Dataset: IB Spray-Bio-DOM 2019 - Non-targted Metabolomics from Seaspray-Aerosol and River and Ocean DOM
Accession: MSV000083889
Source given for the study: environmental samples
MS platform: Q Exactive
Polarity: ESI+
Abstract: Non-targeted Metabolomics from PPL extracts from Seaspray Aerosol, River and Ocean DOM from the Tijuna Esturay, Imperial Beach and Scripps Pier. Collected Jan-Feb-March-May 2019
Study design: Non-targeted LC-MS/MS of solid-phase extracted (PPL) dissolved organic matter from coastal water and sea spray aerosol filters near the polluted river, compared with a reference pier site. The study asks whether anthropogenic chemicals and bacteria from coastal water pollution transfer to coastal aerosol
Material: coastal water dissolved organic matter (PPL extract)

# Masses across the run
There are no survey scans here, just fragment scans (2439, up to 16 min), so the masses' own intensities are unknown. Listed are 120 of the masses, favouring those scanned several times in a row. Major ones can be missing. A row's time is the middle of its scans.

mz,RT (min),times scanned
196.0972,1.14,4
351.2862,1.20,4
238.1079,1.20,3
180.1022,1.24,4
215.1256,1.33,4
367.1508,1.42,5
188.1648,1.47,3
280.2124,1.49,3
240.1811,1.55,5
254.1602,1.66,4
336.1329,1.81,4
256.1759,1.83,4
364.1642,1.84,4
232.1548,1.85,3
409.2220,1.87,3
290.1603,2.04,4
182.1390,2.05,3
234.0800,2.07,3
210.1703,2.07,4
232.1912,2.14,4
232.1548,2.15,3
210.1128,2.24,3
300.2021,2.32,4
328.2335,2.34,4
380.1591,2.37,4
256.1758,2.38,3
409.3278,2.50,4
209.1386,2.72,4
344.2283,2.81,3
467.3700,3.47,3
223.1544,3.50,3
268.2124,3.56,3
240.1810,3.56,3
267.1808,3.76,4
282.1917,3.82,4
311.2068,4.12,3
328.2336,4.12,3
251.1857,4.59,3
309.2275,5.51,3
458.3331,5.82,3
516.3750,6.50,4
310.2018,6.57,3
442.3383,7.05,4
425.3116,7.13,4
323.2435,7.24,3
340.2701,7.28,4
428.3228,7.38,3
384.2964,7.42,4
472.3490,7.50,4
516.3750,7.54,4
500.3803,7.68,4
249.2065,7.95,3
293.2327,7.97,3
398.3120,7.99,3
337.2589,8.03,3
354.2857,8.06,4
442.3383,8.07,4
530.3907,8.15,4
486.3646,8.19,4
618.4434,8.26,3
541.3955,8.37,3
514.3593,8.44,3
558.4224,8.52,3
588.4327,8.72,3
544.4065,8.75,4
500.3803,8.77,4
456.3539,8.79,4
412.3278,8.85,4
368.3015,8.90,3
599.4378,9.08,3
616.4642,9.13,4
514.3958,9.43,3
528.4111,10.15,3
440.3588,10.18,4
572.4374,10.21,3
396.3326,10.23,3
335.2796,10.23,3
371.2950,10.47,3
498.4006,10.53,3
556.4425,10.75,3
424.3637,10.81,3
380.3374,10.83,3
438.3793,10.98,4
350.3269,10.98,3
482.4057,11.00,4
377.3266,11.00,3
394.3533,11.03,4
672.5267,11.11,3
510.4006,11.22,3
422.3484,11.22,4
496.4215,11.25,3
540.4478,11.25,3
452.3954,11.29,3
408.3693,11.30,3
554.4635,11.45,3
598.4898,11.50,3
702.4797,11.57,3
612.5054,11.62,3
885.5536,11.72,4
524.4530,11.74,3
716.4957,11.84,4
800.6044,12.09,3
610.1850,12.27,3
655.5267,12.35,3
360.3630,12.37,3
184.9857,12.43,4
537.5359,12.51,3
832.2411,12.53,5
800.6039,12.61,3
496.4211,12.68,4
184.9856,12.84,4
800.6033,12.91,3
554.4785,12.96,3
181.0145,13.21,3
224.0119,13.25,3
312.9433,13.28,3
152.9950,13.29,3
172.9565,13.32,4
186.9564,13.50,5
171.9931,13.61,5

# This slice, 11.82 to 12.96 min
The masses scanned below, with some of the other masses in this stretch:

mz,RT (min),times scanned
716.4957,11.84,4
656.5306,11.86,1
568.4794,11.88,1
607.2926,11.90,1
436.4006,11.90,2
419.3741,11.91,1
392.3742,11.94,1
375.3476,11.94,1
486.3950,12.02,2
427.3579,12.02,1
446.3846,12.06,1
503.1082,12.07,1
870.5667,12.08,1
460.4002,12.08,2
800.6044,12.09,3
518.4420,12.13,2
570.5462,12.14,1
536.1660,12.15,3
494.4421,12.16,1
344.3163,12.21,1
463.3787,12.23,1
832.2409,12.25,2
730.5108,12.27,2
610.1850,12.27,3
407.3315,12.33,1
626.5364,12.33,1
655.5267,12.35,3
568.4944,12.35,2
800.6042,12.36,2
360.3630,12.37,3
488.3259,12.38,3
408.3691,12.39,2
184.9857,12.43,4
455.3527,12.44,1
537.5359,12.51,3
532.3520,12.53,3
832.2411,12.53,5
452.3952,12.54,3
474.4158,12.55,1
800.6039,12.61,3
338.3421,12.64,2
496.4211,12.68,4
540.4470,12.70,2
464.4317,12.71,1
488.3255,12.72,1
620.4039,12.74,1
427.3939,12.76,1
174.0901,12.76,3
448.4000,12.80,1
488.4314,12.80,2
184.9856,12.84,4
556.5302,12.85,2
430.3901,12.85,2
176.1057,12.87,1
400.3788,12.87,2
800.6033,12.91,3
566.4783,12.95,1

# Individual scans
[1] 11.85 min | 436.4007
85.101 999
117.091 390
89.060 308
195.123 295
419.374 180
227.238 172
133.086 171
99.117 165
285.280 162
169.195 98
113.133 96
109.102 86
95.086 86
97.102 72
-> C24H54NO5+; most likely C24H50O5 as [M+NH4]+. No structure assigned. Class: Organooxygen compounds.
Chance of each structure for C24H50O5 [M+NH4]+: 0.43 2-[2-[2-(2-hexadecoxyethoxy)ethoxy]ethoxy]ethanol, CCCCCCCCCCCCCCCCOCCOCCOCCOCCO; 0.08 CCCCCCCCCCCCOCC(C)OCC(C)OCC(C)OCC(C)O; 0.03 CCCCCCCCCCCCCCCOCC(C)OCCOCCOCCO (in silico); 0.46 none of these
Fragment ions: 85.101: C6H13+; 95.086: C7H11+; 97.102: C7H13+; 99.117: C7H15+; 109.102: C8H13+; 113.133: C8H17+; 117.091: C6H13O2+; 169.195: C12H25+; 195.123: C8H19O5+; 227.238: C15H31O+; 419.374: C24H51O5+ (NH3 lost)

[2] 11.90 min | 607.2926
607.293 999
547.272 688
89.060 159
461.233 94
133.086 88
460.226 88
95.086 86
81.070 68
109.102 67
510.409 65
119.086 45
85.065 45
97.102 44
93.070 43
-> Best ion formula, uncertain: C36H39N4O5+. Class: Tetrapyrroles and derivatives.
Fragment ions: 81.070: C6H9+; 85.065: C5H9O+; 93.070: C7H9+; 95.086: C7H11+; 97.102: C7H13+; 109.102: C8H13+; 119.086: C9H11+; 547.272: C34H35N4O3+ (C2H4O2 lost); 607.293: C36H39N4O5+ precursor

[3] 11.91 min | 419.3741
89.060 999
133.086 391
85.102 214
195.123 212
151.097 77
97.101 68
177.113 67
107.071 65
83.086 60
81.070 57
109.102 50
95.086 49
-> Elutes with scan 1, and together they fit one molecule, C24H50O5, as [M+NH4]+ there and [M+H]+ here. Likely 2-[2-[2-(2-hexadecoxyethoxy)ethoxy]ethoxy]ethanol, CCCCCCCCCCCCCCCCOCCOCCOCCOCCO or a close isomer (C24H50O5, [M+H]+).
Fragment ions: 81.070: C6H9+; 83.086: C6H11+; 85.102: C6H13+; 95.086: C7H11+; 97.101: C7H13+; 107.071: C4H11O3+; 109.102: C8H13+; 151.097: C6H15O4+; 195.123: C8H19O5+

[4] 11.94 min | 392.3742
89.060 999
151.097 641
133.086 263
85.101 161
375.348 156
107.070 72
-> Likely 2-[2-(2-hexadecoxyethoxy)ethoxy]ethanol, CCCCCCCCCCCCCCCCOCCOCCOCCO or a close isomer (C22H46O4, [M+NH4]+). Class: Organooxygen compounds.
Fragment ions: 85.101: C6H13+; 107.070: C4H11O3+; 151.097: C6H15O4+; 375.348: C22H47O4+ (NH3 lost)

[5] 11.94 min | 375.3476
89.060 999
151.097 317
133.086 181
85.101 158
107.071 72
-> Appears at about the same time as scan 4, and together they fit one molecule, C22H46O4, as [M+NH4]+ there and [M+H]+ here. The ion is then C22H47O4+.
Fragment ions: 85.101: C6H13+; 107.071: C4H11O3+; 151.097: C6H15O4+

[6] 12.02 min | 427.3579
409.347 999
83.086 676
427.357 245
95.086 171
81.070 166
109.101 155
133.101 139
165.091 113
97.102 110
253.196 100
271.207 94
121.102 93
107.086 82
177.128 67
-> The ion is C29H47O2+.
Fragment ions: 81.070: C6H9+; 83.086: C6H11+; 95.086: C7H11+; 97.102: C7H13+; 107.086: C8H11+; 109.101: C8H13+; 121.102: C9H13+; 133.101: C10H13+; 165.091: C10H13O2+; 177.128: C12H17O+; 253.196: C19H25+ (C10H22O2 lost); 271.207: C19H27O+ (C10H20O lost); 409.347: C29H45O+ (H2O lost); 427.357: C29H47O2+ precursor

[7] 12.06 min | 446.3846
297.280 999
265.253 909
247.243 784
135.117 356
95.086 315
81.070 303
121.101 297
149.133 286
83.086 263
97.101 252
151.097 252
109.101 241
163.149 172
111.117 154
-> The ion is C25H52NO5+. This ion alone may not settle the call.
Fragment ions: 81.070: C6H9+; 83.086: C6H11+; 95.086: C7H11+; 97.101: C7H13+; 109.101: C8H13+; 111.117: C8H15+; 121.101: C9H13+; 135.117: C10H15+; 149.133: C11H17+; 151.097: C6H15O4+; 163.149: C12H19+; 297.280: C19H37O2+ (C6H15NO3 lost)

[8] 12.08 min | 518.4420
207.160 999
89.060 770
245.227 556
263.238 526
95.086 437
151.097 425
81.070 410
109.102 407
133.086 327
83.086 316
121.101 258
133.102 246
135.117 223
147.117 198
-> C29H60NO6+; most likely C29H56O6 as [M+NH4]+. No structure assigned.
Fragment ions: 81.070: C6H9+; 83.086: C6H11+; 95.086: C7H11+; 109.102: C8H13+; 121.101: C9H13+; 133.102: C10H13+; 135.117: C10H15+; 147.117: C11H15+; 151.097: C6H15O4+; 207.160: C10H23O4+; 245.227: C18H29+; 263.238: C18H31O+

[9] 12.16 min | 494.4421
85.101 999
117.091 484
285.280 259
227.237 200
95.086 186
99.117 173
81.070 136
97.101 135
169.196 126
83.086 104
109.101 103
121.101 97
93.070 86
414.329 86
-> C27H60NO6+; most likely C27H56O6 as [M+NH4]+. No structure assigned.
Chance of each structure for C27H56O6 [M+NH4]+: 0.20 CCCCCCCCCCCCOCC(C)OCC(C)OCC(C)OCC(C)OCC(C)O (in silico); 0.07 CCCCCCCCCCCCOC(C)COC(C)COC(C)COC(C)COC(C)CO; 0.73 none of these
Fragment ions: 81.070: C6H9+; 83.086: C6H11+; 85.101: C6H13+; 93.070: C7H9+; 95.086: C7H11+; 97.101: C7H13+; 99.117: C7H15+; 109.101: C8H13+; 117.091: C6H13O2+; 121.101: C9H13+; 169.196: C12H25+; 227.237: C15H31O+

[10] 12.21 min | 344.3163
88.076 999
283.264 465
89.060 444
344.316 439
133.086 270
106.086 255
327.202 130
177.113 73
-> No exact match. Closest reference: GABA-C16:0, CCCCCCCCCCCCCCCC(=O)NCCCC(=O)O ([M+H]+ 342.3003), shifted by +2.0157 (+H2). So [M+H]+ of C20H41NO3. The link is tentative.
Fragment ions: 88.076: C4H10NO+; 106.086: C4H12NO2+; 344.316: C20H42NO3+ precursor

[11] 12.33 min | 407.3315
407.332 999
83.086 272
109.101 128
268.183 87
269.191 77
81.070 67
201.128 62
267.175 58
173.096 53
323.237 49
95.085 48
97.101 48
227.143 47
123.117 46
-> The ion is C29H43O+.
Fragment ions: 81.070: C6H9+; 83.086: C6H11+; 95.085: C7H11+; 97.101: C7H13+; 109.101: C8H13+; 123.117: C9H15+; 173.096: C12H13O+; 201.128: C14H17O+; 227.143: C16H19O+ (C13H24 lost); 267.175: C19H23O+ (C10H20 lost); 268.183: C19H24O+•; 269.191: C19H25O+ (C10H18 lost); 323.237: C23H31O+ (C6H12 lost); 407.332: C29H43O+ precursor

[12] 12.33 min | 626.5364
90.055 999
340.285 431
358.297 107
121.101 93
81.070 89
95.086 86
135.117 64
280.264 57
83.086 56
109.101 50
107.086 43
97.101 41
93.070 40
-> Best ion formula, uncertain: C37H72NO6+.
Fragment ions: 81.070: C6H9+; 83.086: C6H11+; 90.055: C3H8NO2+; 93.070: C7H9+; 95.086: C7H11+; 97.101: C7H13+; 107.086: C8H11+; 109.101: C8H13+; 121.101: C9H13+; 135.117: C10H15+; 280.264: C18H34NO+; 340.285: C20H38NO3+; 358.297: C20H40NO4+

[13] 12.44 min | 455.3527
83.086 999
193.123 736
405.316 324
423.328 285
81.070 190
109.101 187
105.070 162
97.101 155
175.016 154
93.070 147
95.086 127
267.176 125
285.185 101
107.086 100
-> The ion is C30H47O3+. Class: Steroids and steroid derivatives.
Fragment ions: 81.070: C6H9+; 83.086: C6H11+; 93.070: C7H9+; 95.086: C7H11+; 97.101: C7H13+; 105.070: C8H9+; 107.086: C8H11+; 109.101: C8H13+; 193.123: C12H17O2+; 267.176: C19H23O+ (C11H24O2 lost); 285.185: C19H25O2+ (C11H22O lost); 405.316: C29H41O+

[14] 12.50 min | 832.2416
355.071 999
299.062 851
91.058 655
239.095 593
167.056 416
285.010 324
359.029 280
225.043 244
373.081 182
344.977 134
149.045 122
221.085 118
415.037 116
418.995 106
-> Likely siloxane background ion.

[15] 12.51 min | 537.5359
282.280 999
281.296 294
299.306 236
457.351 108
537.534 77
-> Likely N-[2-(hexadecanoylamino)ethyl]hexadecanamide, CCCCCCCCCCCCCCCC(=O)NCCNC(=O)CCCCCCCCCCCCCCC or a close isomer (C34H68N2O2, [M+H]+). Class: Fatty Acyls.
Fragment ions: 281.296: C18H37N2+; 282.280: C18H36NO+; 299.306: C18H39N2O+; 537.534: C34H69N2O2+ precursor

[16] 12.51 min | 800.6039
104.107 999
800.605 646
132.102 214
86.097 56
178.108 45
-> Best ion formula, uncertain: C48H82NO8+.
Fragment ions: 86.097: C5H12N+; 104.107: C5H14NO+; 132.102: C6H14NO2+; 178.108: C7H16NO4+; 800.605: C48H82NO8+ precursor

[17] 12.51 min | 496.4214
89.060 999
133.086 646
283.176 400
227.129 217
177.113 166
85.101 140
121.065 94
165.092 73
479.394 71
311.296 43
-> [M+NH4]+ of C26H54O7; a weak lead is 3,6,9,12,15,18-Hexaoxadotriacontan-1-ol, CCCCCCCCCCCCCCOCCOCCOCCOCCOCCOCCO or something close to it.
Chance of each structure for C26H54O7 [M+NH4]+: 0.34 3,6,9,12,15,18-Hexaoxadotriacontan-1-ol, CCCCCCCCCCCCCCOCCOCCOCCOCCOCCOCCO; 0.66 none of these
Fragment ions: 85.101: C6H13+; 121.065: C8H9O+; 165.092: C10H13O2+; 227.129: C12H19O4+; 283.176: C12H27O7+; 479.394: C26H55O7+ (NH3 lost)

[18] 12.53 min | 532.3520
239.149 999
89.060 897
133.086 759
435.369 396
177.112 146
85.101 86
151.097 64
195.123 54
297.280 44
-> [M+NH4]+ of C24H50O9S; a weak lead is CCCCCCCCCCCCCCOCCOCCOCCOCCOCCOS(=O)(=O)O or something close to it.
Fragment ions: 85.101: C6H13+; 89.060: C4H9O2+; 133.086: C6H13O3+; 151.097: C6H15O4+; 177.112: C8H17O4+; 195.123: C8H19O5+; 239.149: C10H23O6+; 435.369: C24H51O6+ (H3NO3S lost)

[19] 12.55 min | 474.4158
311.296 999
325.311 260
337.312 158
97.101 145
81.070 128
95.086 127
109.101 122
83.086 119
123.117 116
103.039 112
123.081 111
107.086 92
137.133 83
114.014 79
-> C27H56NO5+; most likely C27H52O5 as [M+NH4]+. No structure assigned.
Fragment ions: 81.070: C6H9+; 83.086: C6H11+; 95.086: C7H11+; 97.101: C7H13+; 103.039: C4H7O3+; 107.086: C8H11+; 109.101: C8H13+; 123.081: C8H11O+; 123.117: C9H15+; 137.133: C10H17+; 311.296: C20H39O2+ (C7H17NO3 lost); 325.311: C21H41O2+ (C6H15NO3 lost)

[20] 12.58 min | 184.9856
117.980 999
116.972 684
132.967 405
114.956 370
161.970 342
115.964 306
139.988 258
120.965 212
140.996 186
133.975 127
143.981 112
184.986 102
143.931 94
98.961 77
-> Likely inorganic or metal-containing ion.

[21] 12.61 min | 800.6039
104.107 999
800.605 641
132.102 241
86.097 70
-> Best ion formula, uncertain: C48H82NO8+.
Fragment ions: 86.097: C5H12N+; 104.107: C5H14NO+; 132.102: C6H14NO2+; 800.605: C48H82NO8+ precursor

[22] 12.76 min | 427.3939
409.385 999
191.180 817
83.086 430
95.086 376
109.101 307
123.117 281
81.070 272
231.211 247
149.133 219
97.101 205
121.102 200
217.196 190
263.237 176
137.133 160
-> C30H51O+; most likely C30H50O as [M+H]+. No structure assigned.
Fragment ions: 81.070: C6H9+; 83.086: C6H11+; 95.086: C7H11+; 97.101: C7H13+; 109.101: C8H13+; 121.102: C9H13+; 123.117: C9H15+; 137.133: C10H17+; 149.133: C11H17+; 191.180: C14H23+; 217.196: C16H25+; 231.211: C17H27+ (C13H24O lost); 263.237: C18H31O+ (C12H20 lost); 409.385: C30H49+ (H2O lost)

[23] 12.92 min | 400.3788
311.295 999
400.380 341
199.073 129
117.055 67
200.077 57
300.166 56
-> [M]+ of C24H50NO3; a weak lead is 2-hydroxyethyl-dimethyl-(2-octadecanoyloxyethyl)azanium, CCCCCCCCCCCCCCCCCC(=O)OCC[N+](C)(C)CCO or something close to it.
Fragment ions: 117.055: C5H9O3+; 311.295: C20H39O2+ (C4H11NO lost); 400.380: C24H50NO3+ precursor

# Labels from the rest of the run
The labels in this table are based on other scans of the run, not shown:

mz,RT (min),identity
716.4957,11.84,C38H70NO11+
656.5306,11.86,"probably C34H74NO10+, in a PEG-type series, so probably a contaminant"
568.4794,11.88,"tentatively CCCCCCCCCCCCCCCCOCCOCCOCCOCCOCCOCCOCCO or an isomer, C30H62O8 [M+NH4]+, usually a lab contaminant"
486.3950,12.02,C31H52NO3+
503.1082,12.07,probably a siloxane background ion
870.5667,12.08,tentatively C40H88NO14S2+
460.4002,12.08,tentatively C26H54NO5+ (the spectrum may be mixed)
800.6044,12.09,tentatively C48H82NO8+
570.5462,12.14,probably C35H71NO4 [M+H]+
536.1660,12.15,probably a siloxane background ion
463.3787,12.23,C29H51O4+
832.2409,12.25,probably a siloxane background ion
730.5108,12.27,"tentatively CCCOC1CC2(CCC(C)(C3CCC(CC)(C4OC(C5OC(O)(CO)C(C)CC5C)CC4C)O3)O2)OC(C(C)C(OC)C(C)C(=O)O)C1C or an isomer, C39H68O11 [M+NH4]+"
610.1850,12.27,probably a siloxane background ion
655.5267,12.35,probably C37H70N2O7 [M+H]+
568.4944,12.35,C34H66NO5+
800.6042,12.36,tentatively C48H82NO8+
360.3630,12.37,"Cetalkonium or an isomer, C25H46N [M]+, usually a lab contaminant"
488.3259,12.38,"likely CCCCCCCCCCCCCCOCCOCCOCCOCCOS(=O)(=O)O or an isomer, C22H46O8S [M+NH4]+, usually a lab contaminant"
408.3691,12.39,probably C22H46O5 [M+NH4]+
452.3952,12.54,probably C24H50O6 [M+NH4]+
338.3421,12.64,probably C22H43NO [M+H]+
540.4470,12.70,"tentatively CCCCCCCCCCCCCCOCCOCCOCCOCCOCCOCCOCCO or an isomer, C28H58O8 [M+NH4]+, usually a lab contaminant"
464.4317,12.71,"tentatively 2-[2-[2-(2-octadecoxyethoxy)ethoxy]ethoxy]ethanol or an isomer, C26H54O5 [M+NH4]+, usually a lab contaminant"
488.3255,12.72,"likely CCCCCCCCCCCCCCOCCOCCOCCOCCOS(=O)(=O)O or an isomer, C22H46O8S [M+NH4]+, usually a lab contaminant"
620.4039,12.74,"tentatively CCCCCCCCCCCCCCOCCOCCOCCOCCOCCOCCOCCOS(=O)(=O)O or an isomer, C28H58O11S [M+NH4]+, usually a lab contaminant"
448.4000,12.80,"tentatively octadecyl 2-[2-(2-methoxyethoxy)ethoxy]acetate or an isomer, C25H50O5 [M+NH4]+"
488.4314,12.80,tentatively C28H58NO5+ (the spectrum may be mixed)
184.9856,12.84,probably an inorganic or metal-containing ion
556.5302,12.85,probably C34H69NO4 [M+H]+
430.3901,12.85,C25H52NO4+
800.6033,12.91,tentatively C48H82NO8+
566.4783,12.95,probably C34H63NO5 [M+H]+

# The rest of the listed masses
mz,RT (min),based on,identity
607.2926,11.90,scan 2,tentatively C36H39N4O5+
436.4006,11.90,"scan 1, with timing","probably [M+NH4]+ of the molecule that gives 419.3741 (C24H50O5), usually a lab contaminant"
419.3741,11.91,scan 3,"likely 2-[2-[2-(2-hexadecoxyethoxy)ethoxy]ethoxy]ethanol or an isomer, C24H50O5 [M+H]+, usually a lab contaminant"
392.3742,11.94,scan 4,"likely 2-[2-(2-hexadecoxyethoxy)ethoxy]ethanol or an isomer, C22H46O4 [M+NH4]+, usually a lab contaminant"
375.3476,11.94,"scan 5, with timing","probably [M+H]+ of the molecule that gives 392.3742 (likely 2-[2-(2-hexadecoxyethoxy)ethoxy]ethanol or an isomer), usually a lab contaminant"
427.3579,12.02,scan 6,C29H47O2+
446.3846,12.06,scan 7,probably C25H52NO5+
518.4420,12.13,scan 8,probably C29H56O6 [M+NH4]+
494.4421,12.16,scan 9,probably C27H56O6 [M+NH4]+
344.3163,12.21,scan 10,probably C20H41NO3 [M+H]+
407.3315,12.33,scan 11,C29H43O+
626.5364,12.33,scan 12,tentatively C37H72NO6+
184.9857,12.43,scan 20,probably an inorganic or metal-containing ion
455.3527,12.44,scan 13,C30H47O3+
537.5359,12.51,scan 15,"likely N-[2-(hexadecanoylamino)ethyl]hexadecanamide or an isomer, C34H68N2O2 [M+H]+, usually a lab contaminant"
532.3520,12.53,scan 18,"tentatively CCCCCCCCCCCCCCOCCOCCOCCOCCOCCOS(=O)(=O)O or an isomer, C24H50O9S [M+NH4]+, usually a lab contaminant"
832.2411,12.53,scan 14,probably a siloxane background ion
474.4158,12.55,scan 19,probably C27H52O5 [M+NH4]+
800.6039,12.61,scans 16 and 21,tentatively C48H82NO8+
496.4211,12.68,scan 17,"tentatively 3,6,9,12,15,18-Hexaoxadotriacontan-1-ol or an isomer, C26H54O7 [M+NH4]+, usually a lab contaminant"
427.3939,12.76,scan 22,probably C30H50O [M+H]+
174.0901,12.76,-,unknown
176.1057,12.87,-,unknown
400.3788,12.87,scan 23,"tentatively 2-hydroxyethyl-dimethyl-(2-octadecanoyloxyethyl)azanium or an isomer, C24H50NO3 [M]+, usually a lab contaminant"

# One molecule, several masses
- At 11.91 min, 2 masses probably come from one molecule, likely 2-[2-[2-(2-hexadecoxyethoxy)ethoxy]ethoxy]ethanol or an isomer (C24H50O5), usually a lab contaminant: 419.3741 [M+H]+ and 436.4006 [M+NH4]+.
- At 11.94 min, 2 masses probably come from one molecule, likely 2-[2-(2-hexadecoxyethoxy)ethoxy]ethanol or an isomer (C22H46O4), usually a lab contaminant: 392.3742 [M+NH4]+ and 375.3476 [M+H]+.